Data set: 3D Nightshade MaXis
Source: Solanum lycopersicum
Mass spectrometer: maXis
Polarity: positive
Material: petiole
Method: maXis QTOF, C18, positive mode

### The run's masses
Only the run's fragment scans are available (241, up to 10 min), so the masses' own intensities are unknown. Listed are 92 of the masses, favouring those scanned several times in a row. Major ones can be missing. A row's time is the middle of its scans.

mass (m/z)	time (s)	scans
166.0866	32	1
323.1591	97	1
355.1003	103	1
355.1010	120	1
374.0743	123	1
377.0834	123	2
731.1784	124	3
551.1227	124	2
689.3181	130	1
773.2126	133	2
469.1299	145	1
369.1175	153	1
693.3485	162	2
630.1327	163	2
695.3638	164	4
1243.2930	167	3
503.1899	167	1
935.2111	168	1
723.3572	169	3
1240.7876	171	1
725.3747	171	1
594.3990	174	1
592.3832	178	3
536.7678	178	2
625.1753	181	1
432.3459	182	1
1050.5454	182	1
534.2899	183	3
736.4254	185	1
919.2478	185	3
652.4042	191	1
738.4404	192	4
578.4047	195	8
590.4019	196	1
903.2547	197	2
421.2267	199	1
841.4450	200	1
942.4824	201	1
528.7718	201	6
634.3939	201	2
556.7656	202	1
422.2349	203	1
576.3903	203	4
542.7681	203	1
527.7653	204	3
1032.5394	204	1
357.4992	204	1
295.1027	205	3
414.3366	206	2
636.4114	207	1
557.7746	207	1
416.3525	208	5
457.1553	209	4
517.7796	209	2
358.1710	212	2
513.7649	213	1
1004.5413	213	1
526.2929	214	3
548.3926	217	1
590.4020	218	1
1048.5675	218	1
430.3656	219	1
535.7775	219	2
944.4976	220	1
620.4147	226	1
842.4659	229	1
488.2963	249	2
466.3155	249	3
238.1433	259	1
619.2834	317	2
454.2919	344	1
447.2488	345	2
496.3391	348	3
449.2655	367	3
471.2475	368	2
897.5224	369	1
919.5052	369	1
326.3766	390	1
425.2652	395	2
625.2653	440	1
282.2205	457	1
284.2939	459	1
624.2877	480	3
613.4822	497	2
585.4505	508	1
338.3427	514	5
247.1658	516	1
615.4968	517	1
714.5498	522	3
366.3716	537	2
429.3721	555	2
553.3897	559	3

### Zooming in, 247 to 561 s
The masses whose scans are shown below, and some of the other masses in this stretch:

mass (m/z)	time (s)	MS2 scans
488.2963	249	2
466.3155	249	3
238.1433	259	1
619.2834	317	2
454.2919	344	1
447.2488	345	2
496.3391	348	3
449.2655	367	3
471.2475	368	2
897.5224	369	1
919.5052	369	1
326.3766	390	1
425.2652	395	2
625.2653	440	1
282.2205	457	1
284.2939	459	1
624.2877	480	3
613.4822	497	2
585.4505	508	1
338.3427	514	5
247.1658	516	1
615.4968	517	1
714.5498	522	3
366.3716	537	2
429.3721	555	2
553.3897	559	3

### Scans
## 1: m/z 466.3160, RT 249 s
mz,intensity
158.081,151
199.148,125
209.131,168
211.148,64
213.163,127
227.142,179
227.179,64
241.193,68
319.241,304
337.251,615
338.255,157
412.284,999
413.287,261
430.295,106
Level 3: C26H43NO6 | [M+H]+ | glycocholic acid or isomer | CC(CCC(=O)NCC(=O)O)C1CCC2C3C(O)CC4CC(O)CCC4(C)C3CC(O)C12C The isomer glycohyocholic acid (CC(CCC(=O)NCC(=O)O)C1CCC2C3C(O)C(O)C4CC(O)CCC4(C)C3CCC12C) fits about as well. Class: Lipids and lipid-like molecules / Steroids and steroid derivatives.
Peak formulas, by exact mass:
430.295: C26H40NO4+ loss of 2 H2O
412.284: C26H38NO3+ loss of 3 H2O
337.251: C24H33O+
319.241: C24H31+
227.179: C17H23+
227.142: C16H19O+
213.163: C16H21+
211.148: C16H19+
209.131: C16H17+
199.148: C15H19+
158.081: C7H12NO3+

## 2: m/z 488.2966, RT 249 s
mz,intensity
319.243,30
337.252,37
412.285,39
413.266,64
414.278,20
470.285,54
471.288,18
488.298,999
Appears at about the same time as scan 1, and together they fit one molecule, C26H43NO6, as [M+H]+ there and [M+Na]+ here. Tentatively glycocholic acid, CC(CCC(=O)NCC(=O)O)C1CCC2C3C(O)CC4CC(O)CCC4(C)C3CC(O)C12C (C26H43NO6, [M+Na]+). (p = 0.58).
Peak formulas, by exact mass:
488.298: C26H43NNaO6+ precursor
470.285: C26H41NNaO5+ loss of H2O
413.266: C24H38NaO4+ loss of C2H5NO2
319.243: C24H31+
Ranked candidates for C26H43NO6 [M+Na]+:
glycocholic acid, CC(CCC(=O)NCC(=O)O)C1CCC2C3C(O)CC4CC(O)CCC4(C)C3CC(O)C12C: 58%
CC(CCC(=O)NCC(=O)O)C1CCC2C3CC(O)C4CC(O)CCC4(C)C3CC(O)C12C: 4%
not listed: 38%

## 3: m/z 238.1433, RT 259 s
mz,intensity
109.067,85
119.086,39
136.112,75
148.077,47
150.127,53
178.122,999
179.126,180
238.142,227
Likely formula C13H19NO3 ([M+H]+, ion C13H20NO3+). (p = 0.85).
Peak formulas, by exact mass:
238.142: C13H20NO3+ precursor
178.122: C11H16NO+ loss of C2H4O2
150.127: C10H16N+ loss of C3H4O3
148.077: C9H10NO+ loss of C4H10O2
136.112: C9H14N+ loss of C4H6O3

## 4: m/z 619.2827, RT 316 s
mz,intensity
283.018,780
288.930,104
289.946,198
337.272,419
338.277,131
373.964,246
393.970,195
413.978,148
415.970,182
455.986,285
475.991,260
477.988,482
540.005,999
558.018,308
Best ion formula, uncertain: C27H49NaO12P+. Much of the strong signal is not assigned to this ion.

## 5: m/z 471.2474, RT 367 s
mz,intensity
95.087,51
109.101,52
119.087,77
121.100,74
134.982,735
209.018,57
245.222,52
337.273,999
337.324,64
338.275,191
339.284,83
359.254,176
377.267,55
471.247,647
[M+Na]+ of C22H41O7P; a weak lead is CCCCCC=CCC=CCCCCCCCC(=O)OCC(O)COP(=O)(O)OC or something close to it. (p = 0.55). Likely class: Glycerophospholipids.
Peak formulas, by exact mass:
471.247: C22H41NaO7P+ precursor
377.267: C21H38NaO4+ loss of CH3O3P
359.254: C21H36NaO3+ loss of CH5O4P
209.018: C4H11NaO6P+
134.982: CH5NaO4P+
109.101: C8H13+
95.087: C7H11+

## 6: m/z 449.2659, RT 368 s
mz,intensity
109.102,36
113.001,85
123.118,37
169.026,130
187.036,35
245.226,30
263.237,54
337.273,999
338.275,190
Comes out with scan 5, and together they fit one molecule, C22H41O7P, as [M+Na]+ there and [M+H]+ here. [M+H]+ of C22H41O7P; a weak lead is CCCCCC=CCC=CCCCCCCCC(=O)OCC(O)COP(=O)(O)OC or something close to it. (p = 0.60).
Peak formulas, by exact mass:
337.273: C21H37O3+ loss of CH5O4P
263.237: C18H31O+ loss of C4H11O6P
169.026: C4H10O5P+
113.001: CH6O4P+

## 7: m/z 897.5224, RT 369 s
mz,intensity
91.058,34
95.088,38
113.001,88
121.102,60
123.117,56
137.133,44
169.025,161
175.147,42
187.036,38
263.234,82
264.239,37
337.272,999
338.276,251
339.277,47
Comes out with scan 5, and together they fit one molecule, C22H41O7P, as [M+Na]+ there and [2M+H]+ here. The ion is then C44H83O14P2+.
Peak formulas, by exact mass:
337.272: C21H37O3+
169.025: C4H10O5P+
137.133: C10H17+
123.117: C9H15+
121.102: C9H13+
113.001: CH6O4P+

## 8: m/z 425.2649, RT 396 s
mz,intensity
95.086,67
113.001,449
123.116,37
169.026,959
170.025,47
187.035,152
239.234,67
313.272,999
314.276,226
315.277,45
[M+H]+ of C20H41O7P; a weak lead is CCCCCCCCCCCCCCCC(=O)OCC(O)COP(=O)(O)OC or something close to it. (p = 0.62).
Peak formulas, by exact mass:
313.272: C19H37O3+ loss of CH5O4P
169.026: C4H10O5P+
113.001: CH6O4P+
95.086: C7H11+

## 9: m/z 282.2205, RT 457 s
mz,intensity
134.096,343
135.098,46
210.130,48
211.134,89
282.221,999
Tentatively N-phenyl-4-(2,4,4-trimethylpentan-2-yl)aniline, CC(C)(C)CC(C)(C)c1ccc(Nc2ccccc2)cc1 (C20H27N, [M+H]+). (p = 0.58). Likely class: Benzene and substituted derivatives.
Peak formulas, by exact mass:
282.221: C20H28N+ precursor
134.096: C9H12N+ loss of C11H16
Ranked candidates for C20H27N [M+H]+:
N-phenyl-4-(2,4,4-trimethylpentan-2-yl)aniline, CC(C)(C)CC(C)(C)c1ccc(Nc2ccccc2)cc1: 58%
DBDPA, CC(C)(C)c1ccc(Nc2ccc(C(C)(C)C)cc2)cc1: 10%
4-(2-methylheptan-2-yl)-N-phenylaniline, CCCCCC(C)(C)c1ccc(Nc2ccccc2)cc1: 6%
not listed: 26%

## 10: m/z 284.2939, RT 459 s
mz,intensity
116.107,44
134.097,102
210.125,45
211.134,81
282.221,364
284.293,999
Best ion formula, uncertain: C18H38NO+.

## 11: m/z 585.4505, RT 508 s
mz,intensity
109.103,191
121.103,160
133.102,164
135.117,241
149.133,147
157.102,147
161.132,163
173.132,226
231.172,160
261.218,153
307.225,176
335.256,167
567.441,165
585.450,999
Best ion formula, uncertain: C37H61O5+. (p = 0.79).
Peak formulas, by exact mass:
585.450: C37H61O5+ precursor
567.441: C37H59O4+ loss of H2O
335.256: C21H35O3+
307.225: C19H31O3+
173.132: C13H17+
161.132: C12H17+
157.102: C12H13+
149.133: C11H17+
135.117: C10H15+
133.102: C10H13+

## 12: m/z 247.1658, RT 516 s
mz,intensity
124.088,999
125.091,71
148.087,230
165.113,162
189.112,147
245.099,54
Best ion formula, uncertain: C12H19N6+. (p = 0.74).
Peak formulas, by exact mass:
165.113: C8H13N4+ loss of C4H6N2
148.087: C8H10N3+ loss of C4H9N3
124.088: C6H10N3+ loss of C6H9N3

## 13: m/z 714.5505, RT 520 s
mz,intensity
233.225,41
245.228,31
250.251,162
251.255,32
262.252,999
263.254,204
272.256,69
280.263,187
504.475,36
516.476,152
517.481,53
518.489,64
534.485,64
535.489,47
A weak lead: HexCer 34:2;O3, C40H75NO9, [M+H]+. (p = 0.53).
Peak formulas, by exact mass:
535.489: C38H63O+
534.485: C34H64NO3+ loss of C6H12O6
518.489: C34H64NO2+ loss of C6H12O7
516.476: C34H62NO2+ loss of C6H14O7
280.263: C18H34NO+
262.252: C18H32N+
250.251: C17H32N+
233.225: C17H29+

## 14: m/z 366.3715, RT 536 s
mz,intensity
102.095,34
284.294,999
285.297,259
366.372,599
[M+H]+ of C24H47NO; probably N-cyclohexyloctadecanamide, CCCCCCCCCCCCCCCCCC(=O)NC1CCCCC1 or a near isomer. (p = 0.78).
Peak formulas, by exact mass:
366.372: C24H48NO+ precursor
284.294: C18H38NO+ loss of C6H10

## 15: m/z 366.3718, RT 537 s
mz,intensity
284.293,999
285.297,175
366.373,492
[M+H]+ of C24H47NO; a weak lead is N-cyclohexyloctadecanamide, CCCCCCCCCCCCCCCCCC(=O)NC1CCCCC1 or something close to it. (p = 0.66).
Peak formulas, by exact mass:
366.373: C24H48NO+ precursor
284.293: C18H38NO+ loss of C6H10

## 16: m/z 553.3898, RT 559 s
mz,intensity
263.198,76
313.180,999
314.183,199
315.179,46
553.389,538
Likely formula C30H58O5S ([M+Na]+, ion C30H58NaO5S+). (p = 0.71).
Peak formulas, by exact mass:
553.389: C30H58NaO5S+ precursor
313.180: C15H30NaO3S+
263.198: C15H28NaO2+
Ranked candidates for C30H58O5S [M+Na]+:
Didodecyl 3,3'-sulphinylbispropionate, CCCCCCCCCCCCOC(=O)CC[S+]([O-])CCC(=O)OCCCCCCCCCCCC: 37%
not listed: 63%

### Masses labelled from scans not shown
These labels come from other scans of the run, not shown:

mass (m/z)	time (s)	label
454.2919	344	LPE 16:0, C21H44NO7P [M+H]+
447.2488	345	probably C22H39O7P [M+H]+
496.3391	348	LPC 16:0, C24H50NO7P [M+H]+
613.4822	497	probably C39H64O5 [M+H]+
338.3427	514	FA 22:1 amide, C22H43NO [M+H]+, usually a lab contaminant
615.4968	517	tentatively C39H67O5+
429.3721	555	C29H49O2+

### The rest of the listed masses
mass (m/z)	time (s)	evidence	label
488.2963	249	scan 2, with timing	probably [M+Na]+ of the molecule that gives 466.3155 (tentatively glycocholic acid or an isomer)
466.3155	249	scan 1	tentatively glycocholic acid or an isomer, C26H43NO6 [M+H]+
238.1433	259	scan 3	probably C13H19NO3 [M+H]+
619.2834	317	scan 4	tentatively C27H49NaO12P+ (the spectrum may be mixed)
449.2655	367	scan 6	tentatively CCCCCC=CCC=CCCCCCCCC(=O)OCC(O)COP(=O)(O)OC or an isomer, C22H41O7P [M+H]+
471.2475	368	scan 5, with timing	probably [M+Na]+ of the molecule that gives 449.2655 (tentatively CCCCCC=CCC=CCCCCCCCC(=O)OCC(O)COP(=O)(O)OC or an isomer)
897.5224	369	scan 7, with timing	probably [2M+H]+ of the molecule that gives 449.2655 (tentatively CCCCCC=CCC=CCCCCCCCC(=O)OCC(O)COP(=O)(O)OC or an isomer)
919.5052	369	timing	probably [2M+Na]+ of the molecule that gives 449.2655 (tentatively CCCCCC=CCC=CCCCCCCCC(=O)OCC(O)COP(=O)(O)OC or an isomer)
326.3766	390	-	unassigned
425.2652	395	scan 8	tentatively CCCCCCCCCCCCCCCC(=O)OCC(O)COP(=O)(O)OC or an isomer, C20H41O7P [M+H]+
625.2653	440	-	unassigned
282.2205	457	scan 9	tentatively N-phenyl-4-(2,4,4-trimethylpentan-2-yl)aniline, C20H27N [M+H]+, usually a lab contaminant
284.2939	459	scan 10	tentatively C18H38NO+
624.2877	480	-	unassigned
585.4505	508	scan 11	tentatively C37H61O5+
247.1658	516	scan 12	tentatively C12H19N6+
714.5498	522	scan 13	tentatively HexCer 34:2;O3, C40H75NO9 [M+H]+
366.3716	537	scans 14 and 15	likely N-cyclohexyloctadecanamide or an isomer, C24H47NO [M+H]+, usually a lab contaminant
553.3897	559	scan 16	probably C30H58O5S [M+Na]+

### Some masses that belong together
- At 249 s, 2 masses probably come from one molecule, tentatively glycocholic acid or an isomer (C26H43NO6): 466.3155 [M+H]+ and 488.2963 [M+Na]+.
- At 367 s, 4 masses probably come from one molecule, tentatively CCCCCC=CCC=CCCCCCCCC(=O)OCC(O)COP(=O)(O)OC or an isomer (C22H41O7P): 449.2655 [M+H]+, 471.2475 [M+Na]+, 897.5224 [2M+H]+ and 919.5052 [2M+Na]+.